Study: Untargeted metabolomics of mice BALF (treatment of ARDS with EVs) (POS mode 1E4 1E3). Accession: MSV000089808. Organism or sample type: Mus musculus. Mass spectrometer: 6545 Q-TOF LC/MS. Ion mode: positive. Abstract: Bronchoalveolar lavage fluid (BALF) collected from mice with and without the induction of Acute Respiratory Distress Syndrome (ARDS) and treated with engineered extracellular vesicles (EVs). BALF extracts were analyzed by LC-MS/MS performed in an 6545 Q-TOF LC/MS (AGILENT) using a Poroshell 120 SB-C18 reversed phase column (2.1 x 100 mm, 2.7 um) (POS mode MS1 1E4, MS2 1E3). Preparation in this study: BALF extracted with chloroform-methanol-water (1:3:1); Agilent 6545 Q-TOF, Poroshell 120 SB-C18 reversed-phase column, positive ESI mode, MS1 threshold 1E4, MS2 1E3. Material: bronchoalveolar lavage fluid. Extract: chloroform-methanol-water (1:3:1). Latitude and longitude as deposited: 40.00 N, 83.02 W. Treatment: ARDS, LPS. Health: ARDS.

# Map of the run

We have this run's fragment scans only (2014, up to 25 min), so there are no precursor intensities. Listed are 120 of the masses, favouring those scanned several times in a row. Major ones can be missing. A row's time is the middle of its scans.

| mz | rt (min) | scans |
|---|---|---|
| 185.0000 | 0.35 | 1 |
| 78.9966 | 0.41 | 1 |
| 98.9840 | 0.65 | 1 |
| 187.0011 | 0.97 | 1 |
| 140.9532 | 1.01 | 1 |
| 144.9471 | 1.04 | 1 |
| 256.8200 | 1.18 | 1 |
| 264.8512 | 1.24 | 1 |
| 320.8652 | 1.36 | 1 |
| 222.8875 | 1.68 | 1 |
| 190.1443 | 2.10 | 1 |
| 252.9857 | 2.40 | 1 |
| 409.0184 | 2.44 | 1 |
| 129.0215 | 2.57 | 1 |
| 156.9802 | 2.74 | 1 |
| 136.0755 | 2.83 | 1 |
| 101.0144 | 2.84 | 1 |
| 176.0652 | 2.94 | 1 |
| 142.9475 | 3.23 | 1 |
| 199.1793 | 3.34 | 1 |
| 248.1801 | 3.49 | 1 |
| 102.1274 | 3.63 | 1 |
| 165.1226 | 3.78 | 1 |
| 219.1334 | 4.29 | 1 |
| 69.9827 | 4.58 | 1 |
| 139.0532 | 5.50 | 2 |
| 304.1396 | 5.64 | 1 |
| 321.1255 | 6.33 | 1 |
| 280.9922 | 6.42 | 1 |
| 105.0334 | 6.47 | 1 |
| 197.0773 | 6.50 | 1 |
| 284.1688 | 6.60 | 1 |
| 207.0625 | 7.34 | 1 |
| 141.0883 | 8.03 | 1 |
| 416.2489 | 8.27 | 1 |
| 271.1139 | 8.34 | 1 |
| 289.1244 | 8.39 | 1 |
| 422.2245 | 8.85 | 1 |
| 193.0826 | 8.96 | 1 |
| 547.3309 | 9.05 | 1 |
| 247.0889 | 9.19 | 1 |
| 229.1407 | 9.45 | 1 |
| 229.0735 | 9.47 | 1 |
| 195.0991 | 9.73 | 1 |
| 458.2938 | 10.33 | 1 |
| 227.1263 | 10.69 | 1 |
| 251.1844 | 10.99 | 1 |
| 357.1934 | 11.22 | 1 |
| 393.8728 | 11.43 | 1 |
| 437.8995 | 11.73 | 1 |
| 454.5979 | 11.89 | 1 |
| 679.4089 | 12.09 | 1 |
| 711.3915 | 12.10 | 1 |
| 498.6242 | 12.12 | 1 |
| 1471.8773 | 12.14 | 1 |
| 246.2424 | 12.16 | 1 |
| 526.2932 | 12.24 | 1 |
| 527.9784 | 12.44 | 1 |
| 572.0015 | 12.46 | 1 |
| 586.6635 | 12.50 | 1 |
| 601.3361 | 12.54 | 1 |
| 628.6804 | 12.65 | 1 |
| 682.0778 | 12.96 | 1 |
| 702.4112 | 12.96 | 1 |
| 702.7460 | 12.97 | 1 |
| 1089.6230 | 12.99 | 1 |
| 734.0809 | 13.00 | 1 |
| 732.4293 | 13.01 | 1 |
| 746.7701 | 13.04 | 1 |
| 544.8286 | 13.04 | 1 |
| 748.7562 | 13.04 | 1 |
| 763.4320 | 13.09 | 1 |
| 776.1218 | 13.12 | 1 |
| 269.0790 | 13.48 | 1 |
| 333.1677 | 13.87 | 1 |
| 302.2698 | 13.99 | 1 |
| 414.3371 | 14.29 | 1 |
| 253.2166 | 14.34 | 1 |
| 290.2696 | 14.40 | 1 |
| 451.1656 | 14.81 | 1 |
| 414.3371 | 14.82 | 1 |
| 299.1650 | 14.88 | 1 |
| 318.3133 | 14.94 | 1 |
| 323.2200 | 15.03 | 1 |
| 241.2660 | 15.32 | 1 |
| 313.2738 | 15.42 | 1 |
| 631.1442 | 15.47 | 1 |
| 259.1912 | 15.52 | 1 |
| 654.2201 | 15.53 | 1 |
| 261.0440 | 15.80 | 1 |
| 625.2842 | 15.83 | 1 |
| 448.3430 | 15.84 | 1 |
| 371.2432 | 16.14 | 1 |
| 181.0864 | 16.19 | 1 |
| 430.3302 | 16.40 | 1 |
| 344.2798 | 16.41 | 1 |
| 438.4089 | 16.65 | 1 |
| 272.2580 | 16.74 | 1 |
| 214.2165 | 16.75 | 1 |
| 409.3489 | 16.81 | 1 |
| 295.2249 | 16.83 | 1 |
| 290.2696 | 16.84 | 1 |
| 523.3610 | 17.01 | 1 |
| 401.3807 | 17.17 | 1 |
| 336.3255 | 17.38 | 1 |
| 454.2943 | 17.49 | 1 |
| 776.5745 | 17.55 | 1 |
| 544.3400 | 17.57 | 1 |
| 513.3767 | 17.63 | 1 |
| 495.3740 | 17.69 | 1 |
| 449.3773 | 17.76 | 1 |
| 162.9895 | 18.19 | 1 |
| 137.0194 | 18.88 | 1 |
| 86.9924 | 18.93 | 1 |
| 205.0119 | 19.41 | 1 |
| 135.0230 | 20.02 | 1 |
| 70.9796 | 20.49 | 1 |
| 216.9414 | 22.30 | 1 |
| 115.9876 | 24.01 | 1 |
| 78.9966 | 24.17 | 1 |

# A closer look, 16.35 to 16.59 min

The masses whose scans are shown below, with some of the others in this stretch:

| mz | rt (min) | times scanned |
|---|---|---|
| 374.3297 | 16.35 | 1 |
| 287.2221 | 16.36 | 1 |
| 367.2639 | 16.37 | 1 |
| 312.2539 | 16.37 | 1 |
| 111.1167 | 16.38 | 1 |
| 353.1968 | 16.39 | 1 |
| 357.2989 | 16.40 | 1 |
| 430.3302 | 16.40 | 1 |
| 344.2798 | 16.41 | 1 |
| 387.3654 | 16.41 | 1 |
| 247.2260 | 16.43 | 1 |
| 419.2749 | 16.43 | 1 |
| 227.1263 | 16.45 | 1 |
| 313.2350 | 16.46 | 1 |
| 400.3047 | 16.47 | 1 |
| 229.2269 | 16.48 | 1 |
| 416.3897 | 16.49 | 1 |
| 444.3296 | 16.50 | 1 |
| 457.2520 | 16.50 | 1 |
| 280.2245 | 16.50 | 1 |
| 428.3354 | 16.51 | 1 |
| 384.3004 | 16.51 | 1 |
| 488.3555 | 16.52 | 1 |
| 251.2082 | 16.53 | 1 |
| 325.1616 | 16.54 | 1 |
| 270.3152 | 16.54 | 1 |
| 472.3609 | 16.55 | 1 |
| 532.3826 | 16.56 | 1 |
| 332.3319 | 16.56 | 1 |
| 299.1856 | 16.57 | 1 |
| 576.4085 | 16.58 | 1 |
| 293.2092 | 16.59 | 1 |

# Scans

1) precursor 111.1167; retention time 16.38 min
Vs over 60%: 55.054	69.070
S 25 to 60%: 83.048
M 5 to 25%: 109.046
The ion is C8H15+.
Assigned peaks: 55.054: C4H7+ | 69.070: C5H9+

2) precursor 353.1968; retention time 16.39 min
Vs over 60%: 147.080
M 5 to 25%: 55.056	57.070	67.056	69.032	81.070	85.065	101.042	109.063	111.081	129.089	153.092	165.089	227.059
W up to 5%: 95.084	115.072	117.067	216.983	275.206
Formula candidates: C19H29O6+, score 0.52; C20H25N4O2+, score 0.28; C16H33O6S+, score 0.18. The first would be C19H28O6 as [M+H]+. Assuming C19H29O6+: fragment formulas: 165.089 C10H13O2+, 153.092 C9H13O2+, 147.080 C10H11O+, 129.089 C7H13O2+, 111.081 C7H11O+, 109.063 C7H9O+, 95.084 C7H11+, 85.065 C5H9O+, 81.070 C6H9+, 69.032 C4H5O+, 67.056 C5H7+, 57.070 C4H9+, 55.056 C4H7+. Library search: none.

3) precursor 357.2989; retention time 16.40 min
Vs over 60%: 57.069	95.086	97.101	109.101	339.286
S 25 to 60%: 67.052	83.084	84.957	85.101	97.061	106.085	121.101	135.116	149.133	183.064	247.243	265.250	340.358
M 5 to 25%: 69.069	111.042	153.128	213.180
A weak lead: MG 18:1, C21H40O4, [M+H]+.
Assigned peaks: 57.069: C4H9+ | 67.052: C5H7+ | 69.069: C5H9+ | 83.084: C6H11+ | 85.101: C6H13+ | 95.086: C7H11+ | 97.101: C7H13+ | 109.101: C8H13+ | 111.042: C6H7O2+ | 121.101: C9H13+ | 135.116: C10H15+ | 149.133: C11H17+ | 153.128: C10H17O+ | 247.243: C18H31+ | 265.250: C18H33O+ | 339.286: C21H39O3+

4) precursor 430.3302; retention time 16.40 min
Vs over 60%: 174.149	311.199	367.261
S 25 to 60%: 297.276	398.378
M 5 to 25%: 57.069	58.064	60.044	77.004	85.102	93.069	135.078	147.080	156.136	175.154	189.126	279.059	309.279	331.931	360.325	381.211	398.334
Tentative composition C27H44NO3+.
Assigned peaks: 57.069: C4H9+ | 58.064: C3H8N+ | 60.044: C2H6NO+ | 85.102: C6H13+ | 93.069: C7H9+ | 135.078: C9H11O+ | 147.080: C10H11O+ | 156.136: C9H18NO+ | 174.149: C9H20NO2+ | 189.126: C13H17O+ | 297.276: C19H37O2+ | 309.279: C20H37O2+ | 360.325: C24H42NO+ | 367.261: C25H35O2+

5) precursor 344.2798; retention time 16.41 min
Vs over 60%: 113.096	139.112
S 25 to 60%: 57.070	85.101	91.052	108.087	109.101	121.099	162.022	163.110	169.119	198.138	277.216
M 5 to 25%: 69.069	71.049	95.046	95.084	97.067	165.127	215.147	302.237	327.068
Tentative composition C19H38NO4+.
Assigned peaks: 57.070: C4H9+ | 69.069: C5H9+ | 71.049: C4H7O+ | 85.101: C6H13+ | 91.052: C7H7+ | 95.084: C7H11+ | 109.101: C8H13+ | 113.096: C7H13O+ | 121.099: C9H13+ | 139.112: C9H15O+ | 163.110: C11H15O+ | 165.127: C11H17O+ | 277.216: C18H29O2+

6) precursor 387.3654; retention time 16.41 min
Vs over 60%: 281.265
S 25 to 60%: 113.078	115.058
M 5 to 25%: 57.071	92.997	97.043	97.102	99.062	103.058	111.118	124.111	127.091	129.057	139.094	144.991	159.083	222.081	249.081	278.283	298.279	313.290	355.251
No formula scored well. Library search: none.

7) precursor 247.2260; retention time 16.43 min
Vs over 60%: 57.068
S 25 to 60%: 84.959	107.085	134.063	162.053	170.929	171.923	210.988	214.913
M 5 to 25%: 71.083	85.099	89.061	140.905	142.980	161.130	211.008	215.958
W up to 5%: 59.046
Tentative composition C14H31O3+.

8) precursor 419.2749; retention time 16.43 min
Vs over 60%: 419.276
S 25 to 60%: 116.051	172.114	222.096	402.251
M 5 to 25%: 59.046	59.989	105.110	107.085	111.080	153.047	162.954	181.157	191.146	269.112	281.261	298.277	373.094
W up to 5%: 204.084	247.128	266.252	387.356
Precursor loses NH3 to 402.251. No formula scored well. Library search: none.

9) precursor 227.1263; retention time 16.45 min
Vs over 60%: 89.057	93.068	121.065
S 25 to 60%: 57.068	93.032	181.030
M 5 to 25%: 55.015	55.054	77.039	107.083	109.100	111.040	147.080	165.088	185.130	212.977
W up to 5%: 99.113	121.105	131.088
Tentatively 2-[2-(2-phenoxyethoxy)ethoxy]ethanol, OCCOCCOCCOc1ccccc1 (C12H18O4, [M+H]+). Class: Phenol ethers. This scan alone may not settle the call.
Assigned peaks: 55.054: C4H7+ | 57.068: C4H9+ | 77.039: C6H5+ | 93.032: C6H5O+ | 93.068: C7H9+ | 109.100: C8H13+ | 121.065: C8H9O+ | 147.080: C10H11O+
Possible structures for C12H18O4 [M+H]+ (probability): 2-[2-(2-phenoxyethoxy)ethoxy]ethanol, OCCOCCOCCOc1ccccc1 51% | something else 49%

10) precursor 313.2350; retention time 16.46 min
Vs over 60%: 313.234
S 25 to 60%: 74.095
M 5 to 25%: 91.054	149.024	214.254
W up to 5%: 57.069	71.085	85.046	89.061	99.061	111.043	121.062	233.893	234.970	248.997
No formula scored well. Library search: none.

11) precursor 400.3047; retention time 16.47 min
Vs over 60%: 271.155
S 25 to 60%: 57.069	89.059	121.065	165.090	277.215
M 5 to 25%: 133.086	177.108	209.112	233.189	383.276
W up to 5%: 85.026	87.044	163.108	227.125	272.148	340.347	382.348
Likely Triton X-45(n=4), CC(C)(C)CC(C)(C)c1ccc(OCCOCCOCCOCCO)cc1 (C22H38O5, [M+NH4]+). Class: Benzene and substituted derivatives.
Assigned peaks: 57.069: C4H9+ from *C(C)(C)C | 121.065: C8H9O+ | 165.090: C10H13O2+ | 227.125: C12H19O4+ | 271.155: C14H23O5+ from *c1ccc(OCCOCCOCCOCCO)cc1 | 383.276: C22H39O5+
Possible structures for C22H38O5 [M+NH4]+ (probability): Triton X-45(n=4), CC(C)(C)CC(C)(C)c1ccc(OCCOCCOCCOCCO)cc1 79% | something else 21%

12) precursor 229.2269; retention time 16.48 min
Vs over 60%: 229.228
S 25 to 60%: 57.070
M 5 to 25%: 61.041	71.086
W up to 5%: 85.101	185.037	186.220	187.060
Likely dodecylurea, CCCCCCCCCCCCNC(N)=O or a close isomer (C13H28N2O, [M+H]+). Class: Carboximidic acids and derivatives.
Assigned peaks: 57.070: C4H9+ | 71.086: C5H11+ | 85.101: C6H13+ | 186.220: C12H28N+ | 229.228: C13H29N2O+ (precursor)

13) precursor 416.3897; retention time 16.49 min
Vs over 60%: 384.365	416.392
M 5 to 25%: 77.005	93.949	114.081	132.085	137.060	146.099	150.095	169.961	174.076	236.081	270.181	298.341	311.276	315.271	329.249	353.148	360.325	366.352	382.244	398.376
Precursor loses H2O to 398.376, CH4O to 384.365, C4H8 to 360.325. Formula candidates: C28H50NO+, score 0.38. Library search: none.

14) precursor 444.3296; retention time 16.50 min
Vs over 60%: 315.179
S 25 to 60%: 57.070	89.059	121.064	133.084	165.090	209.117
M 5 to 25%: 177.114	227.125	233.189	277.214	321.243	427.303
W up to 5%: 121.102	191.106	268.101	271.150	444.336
Likely CC(C)(C)CC(C)(C)c1ccc(OCCOCCOCCOCCOCCO)cc1 (C24H42O6, [M+NH4]+). Class: Benzene and substituted derivatives.
Assigned peaks: 57.070: C4H9+ from *C(C)(C)C | 121.064: C8H9O+ | 121.102: C9H13+ | 165.090: C10H13O2+ | 209.117: C12H17O3+ | 227.125: C12H19O4+ | 233.189: C16H25O+ from *CCOc1ccc(C(C)(C)CC(C)(C)C)cc1 | 315.179: C16H27O6+ from *c1ccc(OCCOCCOCCOCCOCCO)cc1 | 427.303: C24H43O6+
Possible structures for C24H42O6 [M+NH4]+ (probability): CC(C)(C)CC(C)(C)c1ccc(OCCOCCOCCOCCOCCO)cc1 76% | something else 24%

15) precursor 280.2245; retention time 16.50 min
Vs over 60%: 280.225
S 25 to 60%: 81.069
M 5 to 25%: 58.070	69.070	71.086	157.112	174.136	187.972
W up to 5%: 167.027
C15H31NNaO2+; most likely C15H31NO2 as [M+Na]+. No structure assigned. This ion alone may not settle the call.
Assigned peaks: 69.070: C5H9+ | 71.086: C5H11+ | 81.069: C6H9+ | 280.225: C15H31NNaO2+ (precursor)

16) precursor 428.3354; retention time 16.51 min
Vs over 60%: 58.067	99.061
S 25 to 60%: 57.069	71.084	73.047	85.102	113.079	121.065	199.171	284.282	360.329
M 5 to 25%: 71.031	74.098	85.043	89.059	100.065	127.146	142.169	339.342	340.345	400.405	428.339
No formula scored well. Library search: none.

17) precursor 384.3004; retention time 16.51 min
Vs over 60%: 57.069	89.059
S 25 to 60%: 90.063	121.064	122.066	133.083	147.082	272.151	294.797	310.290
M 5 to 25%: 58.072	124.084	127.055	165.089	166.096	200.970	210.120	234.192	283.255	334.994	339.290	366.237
No formula scored well. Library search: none.

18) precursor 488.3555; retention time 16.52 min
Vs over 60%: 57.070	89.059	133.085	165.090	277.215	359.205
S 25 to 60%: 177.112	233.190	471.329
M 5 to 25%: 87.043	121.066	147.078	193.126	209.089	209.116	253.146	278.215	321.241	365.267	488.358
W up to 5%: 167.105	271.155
Likely CC(C)(C)CC(C)(C)c1ccc(OCCOCCOCCOCCOCCOCCO)cc1 (C26H46O7, [M+NH4]+). Class: Benzene and substituted derivatives.
Assigned peaks: 57.070: C4H9+ from *C(C)(C)C | 87.043: C4H7O2+ | 121.066: C8H9O+ | 165.090: C10H13O2+ | 167.105: C10H15O2+ | 209.116: C12H17O3+ | 233.190: C16H25O+ from *CCOc1ccc(C(C)(C)CC(C)(C)C)cc1 | 271.155: C14H23O5+ | 359.205: C18H31O7+ from *c1ccc(OCCOCCOCCOCCOCCOCCO)cc1 | 471.329: C26H47O7+ | 488.358: C26H50NO7+ (precursor)
Possible structures for C26H46O7 [M+NH4]+ (probability): CC(C)(C)CC(C)(C)c1ccc(OCCOCCOCCOCCOCCOCCO)cc1 77% | something else 23%

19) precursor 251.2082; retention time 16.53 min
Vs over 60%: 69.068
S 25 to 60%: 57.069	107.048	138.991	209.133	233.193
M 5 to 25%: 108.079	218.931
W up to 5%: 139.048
Elutes with scan 12, and together they fit one molecule, C13H28N2O, as [M+H]+ there and [M+Na]+ here. So this ion is probably C13H28N2NaO+.

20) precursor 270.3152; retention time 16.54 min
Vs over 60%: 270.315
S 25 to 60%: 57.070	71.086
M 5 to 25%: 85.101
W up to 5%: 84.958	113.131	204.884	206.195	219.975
The ion is C18H40N+.
Assigned peaks: 57.070: C4H9+ | 71.086: C5H11+ | 85.101: C6H13+ | 270.315: C18H40N+ (precursor)

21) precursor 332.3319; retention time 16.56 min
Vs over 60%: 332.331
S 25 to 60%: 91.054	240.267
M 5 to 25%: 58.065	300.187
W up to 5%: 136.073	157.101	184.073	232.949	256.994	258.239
Benzyl-dimethyl-tetradecylammonium, CCCCCCCCCCCCCC[N+](C)(C)Cc1ccccc1 or a close isomer (C23H42N, [M]+). Class: Benzene and substituted derivatives.
Assigned peaks: 58.065: C3H8N+ | 91.054: C7H7+ | 240.267: C16H34N+ | 332.331: C23H42N+ (precursor)
Possible structures for C23H42N [M]+ (probability): Benzyl-dimethyl-tetradecylammonium, CCCCCCCCCCCCCC[N+](C)(C)Cc1ccccc1 47% | something else 53%

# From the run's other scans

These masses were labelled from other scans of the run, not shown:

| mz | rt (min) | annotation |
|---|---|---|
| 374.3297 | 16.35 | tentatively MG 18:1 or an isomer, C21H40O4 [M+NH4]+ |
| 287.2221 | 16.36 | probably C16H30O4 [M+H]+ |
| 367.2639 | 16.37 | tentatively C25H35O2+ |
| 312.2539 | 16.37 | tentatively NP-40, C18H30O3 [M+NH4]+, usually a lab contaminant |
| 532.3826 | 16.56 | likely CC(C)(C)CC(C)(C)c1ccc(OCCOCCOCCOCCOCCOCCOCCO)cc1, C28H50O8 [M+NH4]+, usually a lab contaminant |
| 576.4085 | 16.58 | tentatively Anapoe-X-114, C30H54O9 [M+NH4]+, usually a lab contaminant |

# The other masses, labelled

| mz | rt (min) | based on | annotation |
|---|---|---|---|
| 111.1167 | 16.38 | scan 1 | C8H15+ |
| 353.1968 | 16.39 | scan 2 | no label |
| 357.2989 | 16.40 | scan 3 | tentatively MG 18:1, C21H40O4 [M+H]+ |
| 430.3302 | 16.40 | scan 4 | tentatively C27H44NO3+ |
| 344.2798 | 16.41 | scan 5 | tentatively C19H38NO4+ |
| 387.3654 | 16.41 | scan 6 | no label |
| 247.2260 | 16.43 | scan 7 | tentatively C14H31O3+ |
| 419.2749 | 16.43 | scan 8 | no label |
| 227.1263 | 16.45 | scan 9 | tentatively 2-[2-(2-phenoxyethoxy)ethoxy]ethanol, C12H18O4 [M+H]+, usually a lab contaminant |
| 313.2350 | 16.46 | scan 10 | no label |
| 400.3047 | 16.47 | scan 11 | likely Triton X-45(n=4), C22H38O5 [M+NH4]+, usually a lab contaminant |
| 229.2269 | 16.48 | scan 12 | likely dodecylurea or an isomer, C13H28N2O [M+H]+, usually a lab contaminant |
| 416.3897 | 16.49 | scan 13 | no label |
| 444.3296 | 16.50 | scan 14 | likely CC(C)(C)CC(C)(C)c1ccc(OCCOCCOCCOCCOCCO)cc1, C24H42O6 [M+NH4]+, usually a lab contaminant |
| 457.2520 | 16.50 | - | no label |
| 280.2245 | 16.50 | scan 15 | probably C15H31NO2 [M+Na]+ |
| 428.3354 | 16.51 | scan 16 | no label |
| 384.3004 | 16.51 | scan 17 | no label |
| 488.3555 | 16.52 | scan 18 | likely CC(C)(C)CC(C)(C)c1ccc(OCCOCCOCCOCCOCCOCCO)cc1, C26H46O7 [M+NH4]+, usually a lab contaminant |
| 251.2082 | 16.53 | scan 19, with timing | probably [M+Na]+ of the molecule that gives 229.2269 (likely dodecylurea or an isomer), usually a lab contaminant |
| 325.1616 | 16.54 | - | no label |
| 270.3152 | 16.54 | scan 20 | C18H40N+ |
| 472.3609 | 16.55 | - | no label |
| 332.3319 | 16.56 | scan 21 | Benzyl-dimethyl-tetradecylammonium or an isomer, C23H42N [M]+, usually a lab contaminant |
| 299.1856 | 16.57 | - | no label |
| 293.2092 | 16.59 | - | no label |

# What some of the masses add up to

- At 16.48 min, 2 masses probably come from one molecule, likely dodecylurea or an isomer (C13H28N2O), usually a lab contaminant: 229.2269 [M+H]+ and 251.2082 [M+Na]+.